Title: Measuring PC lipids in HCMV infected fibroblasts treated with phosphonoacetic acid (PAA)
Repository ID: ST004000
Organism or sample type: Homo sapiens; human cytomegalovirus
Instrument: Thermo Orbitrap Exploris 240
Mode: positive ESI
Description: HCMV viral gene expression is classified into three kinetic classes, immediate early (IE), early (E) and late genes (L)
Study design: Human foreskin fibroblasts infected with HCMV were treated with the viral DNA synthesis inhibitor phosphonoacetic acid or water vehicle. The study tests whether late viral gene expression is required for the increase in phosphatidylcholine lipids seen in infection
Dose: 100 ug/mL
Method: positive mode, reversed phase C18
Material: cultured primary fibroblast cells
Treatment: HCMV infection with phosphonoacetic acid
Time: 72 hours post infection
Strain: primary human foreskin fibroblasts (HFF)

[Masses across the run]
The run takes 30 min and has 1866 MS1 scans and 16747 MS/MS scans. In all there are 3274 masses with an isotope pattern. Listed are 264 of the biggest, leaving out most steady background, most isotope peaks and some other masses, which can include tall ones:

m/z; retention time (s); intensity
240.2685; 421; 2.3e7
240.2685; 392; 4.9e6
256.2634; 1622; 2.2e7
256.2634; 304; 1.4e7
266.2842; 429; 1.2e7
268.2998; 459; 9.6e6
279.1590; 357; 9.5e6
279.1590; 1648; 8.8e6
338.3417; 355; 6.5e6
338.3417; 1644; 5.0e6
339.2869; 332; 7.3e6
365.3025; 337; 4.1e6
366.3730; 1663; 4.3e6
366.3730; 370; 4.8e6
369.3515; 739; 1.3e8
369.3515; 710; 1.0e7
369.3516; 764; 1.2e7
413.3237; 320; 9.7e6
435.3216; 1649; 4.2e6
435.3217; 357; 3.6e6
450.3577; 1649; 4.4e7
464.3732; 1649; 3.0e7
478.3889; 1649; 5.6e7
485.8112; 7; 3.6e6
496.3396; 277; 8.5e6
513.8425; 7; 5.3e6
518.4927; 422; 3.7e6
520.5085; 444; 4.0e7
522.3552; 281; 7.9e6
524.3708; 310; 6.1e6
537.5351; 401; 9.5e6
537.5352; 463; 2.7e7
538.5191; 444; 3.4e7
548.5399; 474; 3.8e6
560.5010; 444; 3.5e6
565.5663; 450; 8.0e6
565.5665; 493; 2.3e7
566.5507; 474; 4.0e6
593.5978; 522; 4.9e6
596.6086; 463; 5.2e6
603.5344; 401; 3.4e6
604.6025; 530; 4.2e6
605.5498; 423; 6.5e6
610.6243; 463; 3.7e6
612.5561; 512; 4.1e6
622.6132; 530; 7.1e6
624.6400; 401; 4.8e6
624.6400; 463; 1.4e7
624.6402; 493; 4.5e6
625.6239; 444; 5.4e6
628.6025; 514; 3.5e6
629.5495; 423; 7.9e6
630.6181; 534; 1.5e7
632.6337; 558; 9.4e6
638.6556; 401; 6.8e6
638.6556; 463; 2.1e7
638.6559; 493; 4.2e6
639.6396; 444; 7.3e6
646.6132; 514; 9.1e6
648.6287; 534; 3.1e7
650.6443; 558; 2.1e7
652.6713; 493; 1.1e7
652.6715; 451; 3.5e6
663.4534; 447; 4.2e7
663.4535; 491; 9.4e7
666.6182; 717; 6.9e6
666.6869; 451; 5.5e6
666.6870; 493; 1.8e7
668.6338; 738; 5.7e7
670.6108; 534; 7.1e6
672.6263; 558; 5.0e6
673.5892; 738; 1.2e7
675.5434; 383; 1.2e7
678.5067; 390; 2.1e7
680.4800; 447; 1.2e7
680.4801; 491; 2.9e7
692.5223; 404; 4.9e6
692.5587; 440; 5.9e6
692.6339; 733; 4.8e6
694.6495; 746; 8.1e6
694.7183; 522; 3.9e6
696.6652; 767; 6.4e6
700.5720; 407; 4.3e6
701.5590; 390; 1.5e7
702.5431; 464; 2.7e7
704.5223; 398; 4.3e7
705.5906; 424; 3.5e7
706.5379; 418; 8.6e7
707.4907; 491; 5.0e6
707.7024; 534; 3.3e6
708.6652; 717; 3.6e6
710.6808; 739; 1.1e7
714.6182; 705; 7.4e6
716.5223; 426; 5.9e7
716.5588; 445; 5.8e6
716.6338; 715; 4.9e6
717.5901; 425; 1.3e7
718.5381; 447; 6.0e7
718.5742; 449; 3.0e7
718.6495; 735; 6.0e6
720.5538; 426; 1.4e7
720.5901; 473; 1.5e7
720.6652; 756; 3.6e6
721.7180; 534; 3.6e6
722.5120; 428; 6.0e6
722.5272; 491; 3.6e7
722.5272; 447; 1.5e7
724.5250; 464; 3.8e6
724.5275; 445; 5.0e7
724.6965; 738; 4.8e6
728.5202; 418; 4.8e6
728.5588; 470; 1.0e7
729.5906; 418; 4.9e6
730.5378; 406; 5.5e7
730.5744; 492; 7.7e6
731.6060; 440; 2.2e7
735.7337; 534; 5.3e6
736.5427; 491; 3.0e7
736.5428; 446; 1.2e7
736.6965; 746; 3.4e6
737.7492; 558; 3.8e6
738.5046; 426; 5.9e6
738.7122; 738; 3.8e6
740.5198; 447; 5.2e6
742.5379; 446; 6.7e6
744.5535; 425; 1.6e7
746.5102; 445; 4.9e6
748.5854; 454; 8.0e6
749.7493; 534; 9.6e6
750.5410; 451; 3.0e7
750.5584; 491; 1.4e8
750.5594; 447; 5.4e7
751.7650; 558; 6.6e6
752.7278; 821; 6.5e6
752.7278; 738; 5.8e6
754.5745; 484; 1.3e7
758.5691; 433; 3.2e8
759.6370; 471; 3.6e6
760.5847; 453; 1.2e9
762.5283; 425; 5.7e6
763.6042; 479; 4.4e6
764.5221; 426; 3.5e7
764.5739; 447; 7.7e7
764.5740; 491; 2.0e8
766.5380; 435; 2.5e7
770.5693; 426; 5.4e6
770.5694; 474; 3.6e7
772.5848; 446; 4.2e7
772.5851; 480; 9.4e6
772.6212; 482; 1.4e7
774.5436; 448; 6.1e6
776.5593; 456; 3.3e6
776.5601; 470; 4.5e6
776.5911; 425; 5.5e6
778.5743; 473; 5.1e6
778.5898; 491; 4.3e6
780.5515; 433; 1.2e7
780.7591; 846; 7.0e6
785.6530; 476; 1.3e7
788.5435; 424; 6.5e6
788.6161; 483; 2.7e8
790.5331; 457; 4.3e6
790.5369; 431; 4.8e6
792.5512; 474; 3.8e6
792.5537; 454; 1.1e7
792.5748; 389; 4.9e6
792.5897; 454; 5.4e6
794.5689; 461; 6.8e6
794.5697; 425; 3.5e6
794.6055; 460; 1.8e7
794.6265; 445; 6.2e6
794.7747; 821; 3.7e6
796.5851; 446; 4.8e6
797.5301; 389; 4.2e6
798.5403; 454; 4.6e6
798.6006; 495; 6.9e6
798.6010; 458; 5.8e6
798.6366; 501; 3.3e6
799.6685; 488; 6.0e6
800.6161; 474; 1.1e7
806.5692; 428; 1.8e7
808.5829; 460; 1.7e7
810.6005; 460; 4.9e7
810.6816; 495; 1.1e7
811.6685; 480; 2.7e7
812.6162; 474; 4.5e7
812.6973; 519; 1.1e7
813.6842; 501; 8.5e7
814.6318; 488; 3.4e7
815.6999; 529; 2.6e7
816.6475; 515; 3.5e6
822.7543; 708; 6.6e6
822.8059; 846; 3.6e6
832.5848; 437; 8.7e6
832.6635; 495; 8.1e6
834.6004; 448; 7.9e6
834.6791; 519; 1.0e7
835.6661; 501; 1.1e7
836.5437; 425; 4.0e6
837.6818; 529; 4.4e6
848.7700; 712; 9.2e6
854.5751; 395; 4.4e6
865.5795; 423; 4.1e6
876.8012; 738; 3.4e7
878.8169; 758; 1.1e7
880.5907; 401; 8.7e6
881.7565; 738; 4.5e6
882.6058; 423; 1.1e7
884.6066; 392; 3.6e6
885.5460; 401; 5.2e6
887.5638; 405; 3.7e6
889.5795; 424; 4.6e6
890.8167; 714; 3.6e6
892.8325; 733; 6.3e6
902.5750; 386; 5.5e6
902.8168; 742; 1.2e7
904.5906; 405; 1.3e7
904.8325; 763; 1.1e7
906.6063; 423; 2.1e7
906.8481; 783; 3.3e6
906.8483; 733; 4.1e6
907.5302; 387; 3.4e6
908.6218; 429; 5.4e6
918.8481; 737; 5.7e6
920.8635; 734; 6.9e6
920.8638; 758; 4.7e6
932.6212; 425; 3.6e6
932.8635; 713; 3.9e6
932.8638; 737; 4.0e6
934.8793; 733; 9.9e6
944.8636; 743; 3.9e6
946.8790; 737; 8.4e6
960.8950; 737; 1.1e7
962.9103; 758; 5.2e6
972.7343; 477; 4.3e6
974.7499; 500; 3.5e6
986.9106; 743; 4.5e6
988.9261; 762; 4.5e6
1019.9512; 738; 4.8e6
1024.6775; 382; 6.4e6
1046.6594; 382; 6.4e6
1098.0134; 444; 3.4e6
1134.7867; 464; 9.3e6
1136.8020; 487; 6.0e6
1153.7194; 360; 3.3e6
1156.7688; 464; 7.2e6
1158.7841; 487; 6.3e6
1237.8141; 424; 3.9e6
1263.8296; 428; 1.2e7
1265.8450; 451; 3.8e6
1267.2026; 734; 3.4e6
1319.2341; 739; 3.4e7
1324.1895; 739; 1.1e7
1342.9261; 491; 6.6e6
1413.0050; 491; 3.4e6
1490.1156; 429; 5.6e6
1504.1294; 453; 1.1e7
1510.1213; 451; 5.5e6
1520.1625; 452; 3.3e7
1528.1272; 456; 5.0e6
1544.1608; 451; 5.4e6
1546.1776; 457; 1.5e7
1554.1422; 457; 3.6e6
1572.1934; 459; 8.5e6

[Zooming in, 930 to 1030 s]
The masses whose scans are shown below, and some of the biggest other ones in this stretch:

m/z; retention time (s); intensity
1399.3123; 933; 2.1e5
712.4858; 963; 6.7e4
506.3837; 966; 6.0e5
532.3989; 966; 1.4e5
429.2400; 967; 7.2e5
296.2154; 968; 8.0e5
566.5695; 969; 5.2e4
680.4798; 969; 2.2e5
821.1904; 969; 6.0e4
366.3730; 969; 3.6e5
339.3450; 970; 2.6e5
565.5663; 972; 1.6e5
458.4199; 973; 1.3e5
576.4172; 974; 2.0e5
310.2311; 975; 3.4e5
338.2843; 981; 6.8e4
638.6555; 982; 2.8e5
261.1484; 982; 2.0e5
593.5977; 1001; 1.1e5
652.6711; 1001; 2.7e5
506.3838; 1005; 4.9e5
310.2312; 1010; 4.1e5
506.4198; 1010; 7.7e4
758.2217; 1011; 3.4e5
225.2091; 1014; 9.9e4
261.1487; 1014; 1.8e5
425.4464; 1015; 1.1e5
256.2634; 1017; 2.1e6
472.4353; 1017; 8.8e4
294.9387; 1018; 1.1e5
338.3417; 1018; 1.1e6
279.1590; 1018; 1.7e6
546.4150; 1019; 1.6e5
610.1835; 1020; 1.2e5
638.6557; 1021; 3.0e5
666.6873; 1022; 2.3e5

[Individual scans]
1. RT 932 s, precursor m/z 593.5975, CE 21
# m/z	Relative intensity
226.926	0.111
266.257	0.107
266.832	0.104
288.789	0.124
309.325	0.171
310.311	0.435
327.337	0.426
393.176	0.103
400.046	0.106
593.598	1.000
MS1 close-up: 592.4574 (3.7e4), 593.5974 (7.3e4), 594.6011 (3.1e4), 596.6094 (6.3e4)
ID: [M+H]+ of C38H76N2O2; a weak lead is CCCCCCCCCCCCCCCCCC(=O)NCCNC(=O)CCCCCCCCCCCCCCCCC or something close to it. This scan alone may not settle the call.
Peak assignments:
  593.598 C38H77N2O2+ precursor
  327.337 C20H43N2O+
  310.311 C20H40NO+

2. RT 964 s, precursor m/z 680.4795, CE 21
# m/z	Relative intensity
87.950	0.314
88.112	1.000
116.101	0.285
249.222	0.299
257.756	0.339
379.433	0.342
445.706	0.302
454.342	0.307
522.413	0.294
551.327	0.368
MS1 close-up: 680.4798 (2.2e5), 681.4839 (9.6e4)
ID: The ion is C42H67NO4P+. Another ion of the same compound would help confirm this.

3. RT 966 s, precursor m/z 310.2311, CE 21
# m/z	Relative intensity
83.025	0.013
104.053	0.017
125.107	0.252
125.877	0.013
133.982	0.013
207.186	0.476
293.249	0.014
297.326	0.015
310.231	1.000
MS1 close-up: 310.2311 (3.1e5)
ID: [M+H]+ of C17H31N3S; best candidate, uncertain: N,N'-dicyclohexylthiomorpholine-4-carboximidamide, C1CCC(N=C(NC2CCCCC2)N2CCSCC2)CC1.
Peak assignments:
  310.231 C17H32N3S+ precursor
  207.186 C13H23N2+
  125.107 C7H13N2+
Ranked candidates for C17H31N3S [M+H]+:
  N,N'-dicyclohexylthiomorpholine-4-carboximidamide, C1CCC(N=C(NC2CCCCC2)N2CCSCC2)CC1: 57%
  something else: 43%

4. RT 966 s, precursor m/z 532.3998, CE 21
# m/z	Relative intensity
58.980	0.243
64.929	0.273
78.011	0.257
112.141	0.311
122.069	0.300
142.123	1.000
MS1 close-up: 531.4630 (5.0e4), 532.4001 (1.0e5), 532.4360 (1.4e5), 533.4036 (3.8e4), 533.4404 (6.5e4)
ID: Best ion formula, uncertain: C32H54NO5+. This scan alone may not settle the call. The spectrum may be mixed.
Peak assignments:
  142.123 C8H16NO+

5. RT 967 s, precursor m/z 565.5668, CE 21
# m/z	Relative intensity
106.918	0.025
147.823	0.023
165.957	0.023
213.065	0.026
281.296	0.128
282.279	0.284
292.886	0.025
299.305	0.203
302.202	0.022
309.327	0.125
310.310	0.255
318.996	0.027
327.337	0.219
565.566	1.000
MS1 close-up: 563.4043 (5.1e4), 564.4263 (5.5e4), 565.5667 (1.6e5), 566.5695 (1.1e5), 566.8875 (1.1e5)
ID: Likely N-[2-(hexadecanoylamino)ethyl]octadecanamide, CCCCCCCCCCCCCCCCCC(=O)NCCNC(=O)CCCCCCCCCCCCCCC or a close isomer (C36H72N2O2, [M+H]+).
Peak assignments:
  565.566 C36H73N2O2+ precursor
  327.337 C20H43N2O+
  310.310 C20H40NO+
  309.327 C20H41N2+
  299.305 C18H39N2O+
  282.279 C18H36NO+
  281.296 C18H37N2+

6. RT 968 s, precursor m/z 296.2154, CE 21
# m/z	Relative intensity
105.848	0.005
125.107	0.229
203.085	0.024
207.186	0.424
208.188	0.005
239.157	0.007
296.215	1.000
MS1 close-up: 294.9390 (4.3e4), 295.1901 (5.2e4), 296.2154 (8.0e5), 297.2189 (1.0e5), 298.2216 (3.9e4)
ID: Ranked ion formulas (unconfirmed): C16H30N3S+, score 0.87. Top candidate: [M+H]+ of C16H29N3S. Assuming C16H30N3S+: assigned product ions: 207.186 C13H23N2+, 125.107 C7H13N2+. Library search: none.

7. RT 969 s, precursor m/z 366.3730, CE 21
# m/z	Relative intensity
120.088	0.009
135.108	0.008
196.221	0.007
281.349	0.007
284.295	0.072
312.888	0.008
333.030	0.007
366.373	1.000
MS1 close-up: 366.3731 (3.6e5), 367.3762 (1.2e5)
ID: Best ion formula, uncertain: C24H48NO+.
Peak assignments:
  366.373 C24H48NO+ precursor
  284.295 C18H38NO+ loss of C6H10
Ranked candidates for C24H47NO [M+H]+:
  N-cyclohexyloctadecanamide, CCCCCCCCCCCCCCCCCC(=O)NC1CCCCC1: 12%
  something else: 88%

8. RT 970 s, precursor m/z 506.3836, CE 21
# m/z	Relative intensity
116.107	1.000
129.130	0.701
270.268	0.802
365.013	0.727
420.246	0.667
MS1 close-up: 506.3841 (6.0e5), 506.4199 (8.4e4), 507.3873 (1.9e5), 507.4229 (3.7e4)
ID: Best ion formula, uncertain: C30H52NO5+. This scan alone may not settle the call. Much of the strong signal is not assigned to this ion.

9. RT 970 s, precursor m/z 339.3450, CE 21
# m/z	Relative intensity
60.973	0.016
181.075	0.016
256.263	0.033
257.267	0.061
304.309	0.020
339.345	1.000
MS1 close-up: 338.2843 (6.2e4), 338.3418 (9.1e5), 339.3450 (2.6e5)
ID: The ion is C22H44NO+. What was isolated is the M+1 isotope of that ion.

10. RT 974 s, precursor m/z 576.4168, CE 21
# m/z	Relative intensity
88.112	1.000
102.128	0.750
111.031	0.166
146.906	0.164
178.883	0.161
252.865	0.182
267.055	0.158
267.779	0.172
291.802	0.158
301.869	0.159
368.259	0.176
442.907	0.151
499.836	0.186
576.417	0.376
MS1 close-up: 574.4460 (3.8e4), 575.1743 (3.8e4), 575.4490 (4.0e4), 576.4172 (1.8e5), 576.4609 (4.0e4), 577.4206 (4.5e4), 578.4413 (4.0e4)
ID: No confident formula. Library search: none.

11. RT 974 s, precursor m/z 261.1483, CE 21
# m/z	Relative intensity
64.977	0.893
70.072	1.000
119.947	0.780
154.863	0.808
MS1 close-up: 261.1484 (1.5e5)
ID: The ion is C16H21O3+. Another ion of the same compound would help confirm this.

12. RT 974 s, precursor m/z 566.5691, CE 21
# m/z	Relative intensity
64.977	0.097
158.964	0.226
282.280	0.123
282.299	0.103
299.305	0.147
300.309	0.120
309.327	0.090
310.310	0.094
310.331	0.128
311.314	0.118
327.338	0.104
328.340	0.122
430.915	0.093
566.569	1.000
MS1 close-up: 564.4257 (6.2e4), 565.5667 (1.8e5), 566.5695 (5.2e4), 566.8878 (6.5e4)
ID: The ion is C36H73N2O2+. What was isolated is the M+1 isotope of that ion. The spectrum may be mixed.

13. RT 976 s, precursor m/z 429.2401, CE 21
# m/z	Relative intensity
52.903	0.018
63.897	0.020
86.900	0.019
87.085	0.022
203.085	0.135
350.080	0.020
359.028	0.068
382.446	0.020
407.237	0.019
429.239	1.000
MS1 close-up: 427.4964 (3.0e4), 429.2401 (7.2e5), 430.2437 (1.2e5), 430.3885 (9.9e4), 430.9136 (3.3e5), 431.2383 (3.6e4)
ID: Reads as siloxane background ion. This scan alone may not settle the call.

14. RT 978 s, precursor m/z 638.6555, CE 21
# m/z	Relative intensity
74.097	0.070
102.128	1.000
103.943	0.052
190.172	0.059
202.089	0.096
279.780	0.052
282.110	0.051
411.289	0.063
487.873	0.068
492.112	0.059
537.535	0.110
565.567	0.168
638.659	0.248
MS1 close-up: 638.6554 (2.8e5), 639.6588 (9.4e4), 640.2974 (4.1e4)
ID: Ranked ion formulas (unconfirmed): C40H84N3O2+, score 0.44. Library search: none.

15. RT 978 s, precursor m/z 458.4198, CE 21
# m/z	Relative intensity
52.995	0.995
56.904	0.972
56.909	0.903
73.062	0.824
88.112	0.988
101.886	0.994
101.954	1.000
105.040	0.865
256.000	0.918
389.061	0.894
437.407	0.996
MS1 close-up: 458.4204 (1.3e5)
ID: Best ion formula, uncertain: C27H56NO4+. This scan alone may not settle the call. Much of the strong signal is not assigned to this ion.

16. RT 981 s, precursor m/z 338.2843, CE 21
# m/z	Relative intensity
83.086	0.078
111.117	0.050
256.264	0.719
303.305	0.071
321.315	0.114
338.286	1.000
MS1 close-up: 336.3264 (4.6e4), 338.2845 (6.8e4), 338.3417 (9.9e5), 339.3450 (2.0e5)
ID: No confident formula. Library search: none. The spectrum may be mixed.

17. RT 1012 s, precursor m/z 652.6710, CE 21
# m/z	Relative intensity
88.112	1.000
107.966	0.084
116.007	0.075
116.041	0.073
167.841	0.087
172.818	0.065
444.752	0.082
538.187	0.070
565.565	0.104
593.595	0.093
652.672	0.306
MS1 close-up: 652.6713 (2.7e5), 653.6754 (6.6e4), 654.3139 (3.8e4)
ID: Ranked ion formulas (unconfirmed): C41H86N3O2+, score 0.12. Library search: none.

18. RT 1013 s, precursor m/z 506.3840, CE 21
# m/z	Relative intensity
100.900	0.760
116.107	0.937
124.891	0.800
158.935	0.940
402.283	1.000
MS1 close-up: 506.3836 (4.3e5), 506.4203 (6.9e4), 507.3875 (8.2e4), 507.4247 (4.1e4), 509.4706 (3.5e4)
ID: Best ion formula, uncertain: C30H52NO5+. Much of the strong signal is not assigned to this ion.

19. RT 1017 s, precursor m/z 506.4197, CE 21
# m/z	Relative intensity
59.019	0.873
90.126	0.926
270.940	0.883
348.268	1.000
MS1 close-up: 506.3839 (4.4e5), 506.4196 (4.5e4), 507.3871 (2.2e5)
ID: Best ion formula, uncertain: C31H56NO4+. This scan alone may not settle the call. Much of the strong signal is not assigned to this ion. The spectrum may be mixed.

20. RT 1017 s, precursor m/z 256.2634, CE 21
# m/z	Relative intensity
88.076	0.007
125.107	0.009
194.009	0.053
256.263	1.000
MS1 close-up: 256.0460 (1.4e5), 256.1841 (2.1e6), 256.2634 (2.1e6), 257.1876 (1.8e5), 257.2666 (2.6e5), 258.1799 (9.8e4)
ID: The ion is C16H34NO+. May be an in-source fragment. The spectrum may be mixed.

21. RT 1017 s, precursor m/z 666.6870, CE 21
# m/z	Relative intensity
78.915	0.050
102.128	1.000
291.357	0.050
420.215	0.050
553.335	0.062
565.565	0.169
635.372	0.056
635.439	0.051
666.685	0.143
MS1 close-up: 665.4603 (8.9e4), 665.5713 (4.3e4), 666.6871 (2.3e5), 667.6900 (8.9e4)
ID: Ranked ion formulas (unconfirmed): C42H88N3O2+, score 0.49. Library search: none.

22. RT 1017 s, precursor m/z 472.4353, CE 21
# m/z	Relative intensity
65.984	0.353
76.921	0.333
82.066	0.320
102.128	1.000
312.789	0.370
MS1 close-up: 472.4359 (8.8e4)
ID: Best ion formula, uncertain: C28H58NO4+. This scan alone may not settle the call.

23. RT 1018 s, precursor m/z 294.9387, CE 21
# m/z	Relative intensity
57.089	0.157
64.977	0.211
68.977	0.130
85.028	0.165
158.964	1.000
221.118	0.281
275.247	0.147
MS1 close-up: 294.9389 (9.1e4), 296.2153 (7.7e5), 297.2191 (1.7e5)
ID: Reads as salt cluster ion. This scan alone may not settle the call.

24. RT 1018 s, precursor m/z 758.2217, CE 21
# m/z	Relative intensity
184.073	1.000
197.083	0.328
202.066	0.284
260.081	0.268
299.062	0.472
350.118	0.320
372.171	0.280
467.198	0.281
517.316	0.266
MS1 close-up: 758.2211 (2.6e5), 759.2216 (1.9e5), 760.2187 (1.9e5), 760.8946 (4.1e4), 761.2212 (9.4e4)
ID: Reads as siloxane background ion. This scan alone may not settle the call.

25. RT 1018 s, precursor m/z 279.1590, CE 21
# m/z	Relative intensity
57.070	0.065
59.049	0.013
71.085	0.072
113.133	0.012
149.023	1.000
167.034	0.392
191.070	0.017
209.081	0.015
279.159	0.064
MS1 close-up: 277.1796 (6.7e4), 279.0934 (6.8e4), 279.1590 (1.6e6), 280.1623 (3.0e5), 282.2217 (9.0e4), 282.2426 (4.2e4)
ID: [M+H]+ of C16H22O4; best candidate, uncertain: MEHP, CCCCC(CC)COC(=O)c1ccccc1C(=O)O. Likely class: Benzene and substituted derivatives.
Peak assignments:
  279.159 C16H23O4+ precursor
  167.034 C8H7O4+
  149.023 C8H5O3+
  71.085 C5H11+
  57.070 C4H9+
Ranked candidates for C16H22O4 [M+H]+:
  MEHP, CCCCC(CC)COC(=O)c1ccccc1C(=O)O: 67%
  Octyl hydrogen phthalate, CCCCCCCCOC(=O)c1ccccc1C(=O)O: 4%
  something else: 29%

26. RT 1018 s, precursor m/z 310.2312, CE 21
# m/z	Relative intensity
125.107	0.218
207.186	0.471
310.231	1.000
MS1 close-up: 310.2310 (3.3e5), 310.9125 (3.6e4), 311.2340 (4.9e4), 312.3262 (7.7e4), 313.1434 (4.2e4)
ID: [M+H]+ of C17H31N3S; best candidate, uncertain: N,N'-dicyclohexylthiomorpholine-4-carboximidamide, C1CCC(N=C(NC2CCCCC2)N2CCSCC2)CC1.
Peak assignments:
  310.231 C17H32N3S+ precursor
  207.186 C13H23N2+
  125.107 C7H13N2+
Ranked candidates for C17H31N3S [M+H]+:
  N,N'-dicyclohexylthiomorpholine-4-carboximidamide, C1CCC(N=C(NC2CCCCC2)N2CCSCC2)CC1: 57%
  something else: 43%

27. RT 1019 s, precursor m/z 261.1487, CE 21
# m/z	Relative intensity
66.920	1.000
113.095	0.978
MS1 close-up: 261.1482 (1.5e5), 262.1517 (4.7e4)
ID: The ion is C16H21O3+. Another ion of the same compound would help confirm this.

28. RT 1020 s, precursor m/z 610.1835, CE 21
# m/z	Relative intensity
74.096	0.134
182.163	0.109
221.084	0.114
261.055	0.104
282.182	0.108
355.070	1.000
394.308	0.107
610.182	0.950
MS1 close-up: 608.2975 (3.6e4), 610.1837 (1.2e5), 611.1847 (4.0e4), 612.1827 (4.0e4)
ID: Reads as siloxane background ion. This scan alone may not settle the call.

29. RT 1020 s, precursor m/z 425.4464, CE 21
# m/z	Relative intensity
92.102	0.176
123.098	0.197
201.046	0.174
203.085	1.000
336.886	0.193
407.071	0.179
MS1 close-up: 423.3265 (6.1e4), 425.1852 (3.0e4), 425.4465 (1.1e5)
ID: Ranked ion formulas (unconfirmed): C27H57N2O+, score 0.21. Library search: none.

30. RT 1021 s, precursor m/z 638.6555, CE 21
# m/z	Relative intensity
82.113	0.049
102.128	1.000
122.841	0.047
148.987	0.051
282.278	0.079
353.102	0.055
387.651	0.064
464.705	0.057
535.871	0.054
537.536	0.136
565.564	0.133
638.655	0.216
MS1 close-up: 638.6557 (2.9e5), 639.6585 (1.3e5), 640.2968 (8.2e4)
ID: Ranked ion formulas (unconfirmed): C40H84N3O2+, score 0.17. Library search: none.

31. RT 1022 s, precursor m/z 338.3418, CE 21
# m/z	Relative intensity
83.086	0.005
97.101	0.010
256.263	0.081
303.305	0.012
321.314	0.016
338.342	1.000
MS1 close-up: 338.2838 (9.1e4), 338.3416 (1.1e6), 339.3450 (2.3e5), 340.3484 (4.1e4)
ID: Ion C22H44NO+, likely [M+H]+ of C22H43NO; structure open.
Peak assignments:
  338.342 C22H44NO+ precursor
  321.314 C22H41O+ loss of NH3
  303.305 C22H39+ loss of H2O + NH3
  256.263 C16H34NO+ loss of C6H10
  97.101 C7H13+
  83.086 C6H11+
Ranked candidates for C22H43NO [M+H]+:
  N-cyclohexylhexadecanamide, CCCCCCCCCCCCCCCC(=O)NC1CCCCC1: 11%
  something else: 89%

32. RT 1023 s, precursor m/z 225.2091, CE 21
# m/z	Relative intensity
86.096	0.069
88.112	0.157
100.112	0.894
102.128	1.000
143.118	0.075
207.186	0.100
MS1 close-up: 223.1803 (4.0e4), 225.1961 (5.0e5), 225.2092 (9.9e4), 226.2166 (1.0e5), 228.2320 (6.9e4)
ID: No confident formula. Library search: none. The spectrum may be mixed.

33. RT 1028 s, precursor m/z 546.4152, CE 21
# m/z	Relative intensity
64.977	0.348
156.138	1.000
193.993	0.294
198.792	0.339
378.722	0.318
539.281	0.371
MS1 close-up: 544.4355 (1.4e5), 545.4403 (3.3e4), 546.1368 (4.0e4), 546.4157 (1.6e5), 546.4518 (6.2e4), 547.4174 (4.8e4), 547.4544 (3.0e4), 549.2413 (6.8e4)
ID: Best ion formula, uncertain: C33H56NO5+. This scan alone may not settle the call.

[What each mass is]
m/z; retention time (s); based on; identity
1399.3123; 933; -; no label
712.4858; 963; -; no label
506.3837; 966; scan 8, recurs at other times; tentatively C30H52NO5+ (the spectrum may be mixed) (perhaps background, or a peak's tail)
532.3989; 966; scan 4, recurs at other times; tentatively C32H54NO5+ (the spectrum may be mixed) (perhaps background, or a peak's tail)
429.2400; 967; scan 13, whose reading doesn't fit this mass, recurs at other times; no label (perhaps background, or a peak's tail)
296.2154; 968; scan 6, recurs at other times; no label (perhaps background, or a peak's tail)
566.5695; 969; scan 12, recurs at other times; perhaps an isotope peak of C36H73N2O2+ (perhaps background, or a peak's tail)
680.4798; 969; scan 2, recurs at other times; probably C42H67NO4P+ (perhaps background, or a peak's tail)
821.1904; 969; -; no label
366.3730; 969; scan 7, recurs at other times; tentatively C24H48NO+ (perhaps background, or a peak's tail)
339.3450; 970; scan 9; perhaps an isotope peak of C22H44NO+
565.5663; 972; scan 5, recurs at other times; likely N-[2-(hexadecanoylamino)ethyl]octadecanamide or an isomer, C36H72N2O2 [M+H]+, usually a lab contaminant (perhaps background, or a peak's tail)
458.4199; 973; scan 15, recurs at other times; tentatively C27H56NO4+ (the spectrum may be mixed) (perhaps background, or a peak's tail)
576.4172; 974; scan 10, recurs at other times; no label (perhaps background, or a peak's tail)
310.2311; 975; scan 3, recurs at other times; tentatively N,N'-dicyclohexylthiomorpholine-4-carboximidamide, C17H31N3S [M+H]+ (perhaps background, or a peak's tail)
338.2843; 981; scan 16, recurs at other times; no label (perhaps background, or a peak's tail)
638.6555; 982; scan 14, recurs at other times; no label (perhaps background, or a peak's tail)
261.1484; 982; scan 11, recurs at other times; probably C16H21O3+ (perhaps background, or a peak's tail)
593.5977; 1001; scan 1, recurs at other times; tentatively CCCCCCCCCCCCCCCCCC(=O)NCCNC(=O)CCCCCCCCCCCCCCCCC or an isomer, C38H76N2O2 [M+H]+, usually a lab contaminant (perhaps background, or a peak's tail)
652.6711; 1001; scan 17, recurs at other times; no label (perhaps background, or a peak's tail)
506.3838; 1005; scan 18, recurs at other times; tentatively C30H52NO5+ (the spectrum may be mixed) (perhaps background, or a peak's tail)
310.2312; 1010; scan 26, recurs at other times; tentatively N,N'-dicyclohexylthiomorpholine-4-carboximidamide, C17H31N3S [M+H]+ (perhaps background, or a peak's tail)
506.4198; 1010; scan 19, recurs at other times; tentatively C31H56NO4+ (the spectrum may be mixed) (perhaps background, or a peak's tail)
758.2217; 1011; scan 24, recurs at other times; probably a siloxane background ion (perhaps background, or a peak's tail)
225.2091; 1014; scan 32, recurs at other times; no label (perhaps background, or a peak's tail)
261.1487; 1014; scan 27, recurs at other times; probably C16H21O3+ (perhaps background, or a peak's tail)
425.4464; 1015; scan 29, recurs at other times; no label (perhaps background, or a peak's tail)
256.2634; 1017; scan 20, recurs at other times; probably C16H34NO+ (the spectrum may be mixed) (perhaps background, or a peak's tail)
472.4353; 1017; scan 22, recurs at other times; tentatively C28H58NO4+ (perhaps background, or a peak's tail)
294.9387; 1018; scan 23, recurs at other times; probably a salt cluster ion (perhaps background, or a peak's tail)
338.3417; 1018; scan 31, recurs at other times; probably C22H43NO [M+H]+ (perhaps background, or a peak's tail)
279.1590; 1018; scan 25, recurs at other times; tentatively MEHP, C16H22O4 [M+H]+, usually a lab contaminant (perhaps background, or a peak's tail)
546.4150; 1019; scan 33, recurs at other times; tentatively C33H56NO5+ (perhaps background, or a peak's tail)
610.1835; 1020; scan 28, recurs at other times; probably a siloxane background ion (perhaps background, or a peak's tail)
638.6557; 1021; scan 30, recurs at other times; no label (perhaps background, or a peak's tail)
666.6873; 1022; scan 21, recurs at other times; no label (perhaps background, or a peak's tail)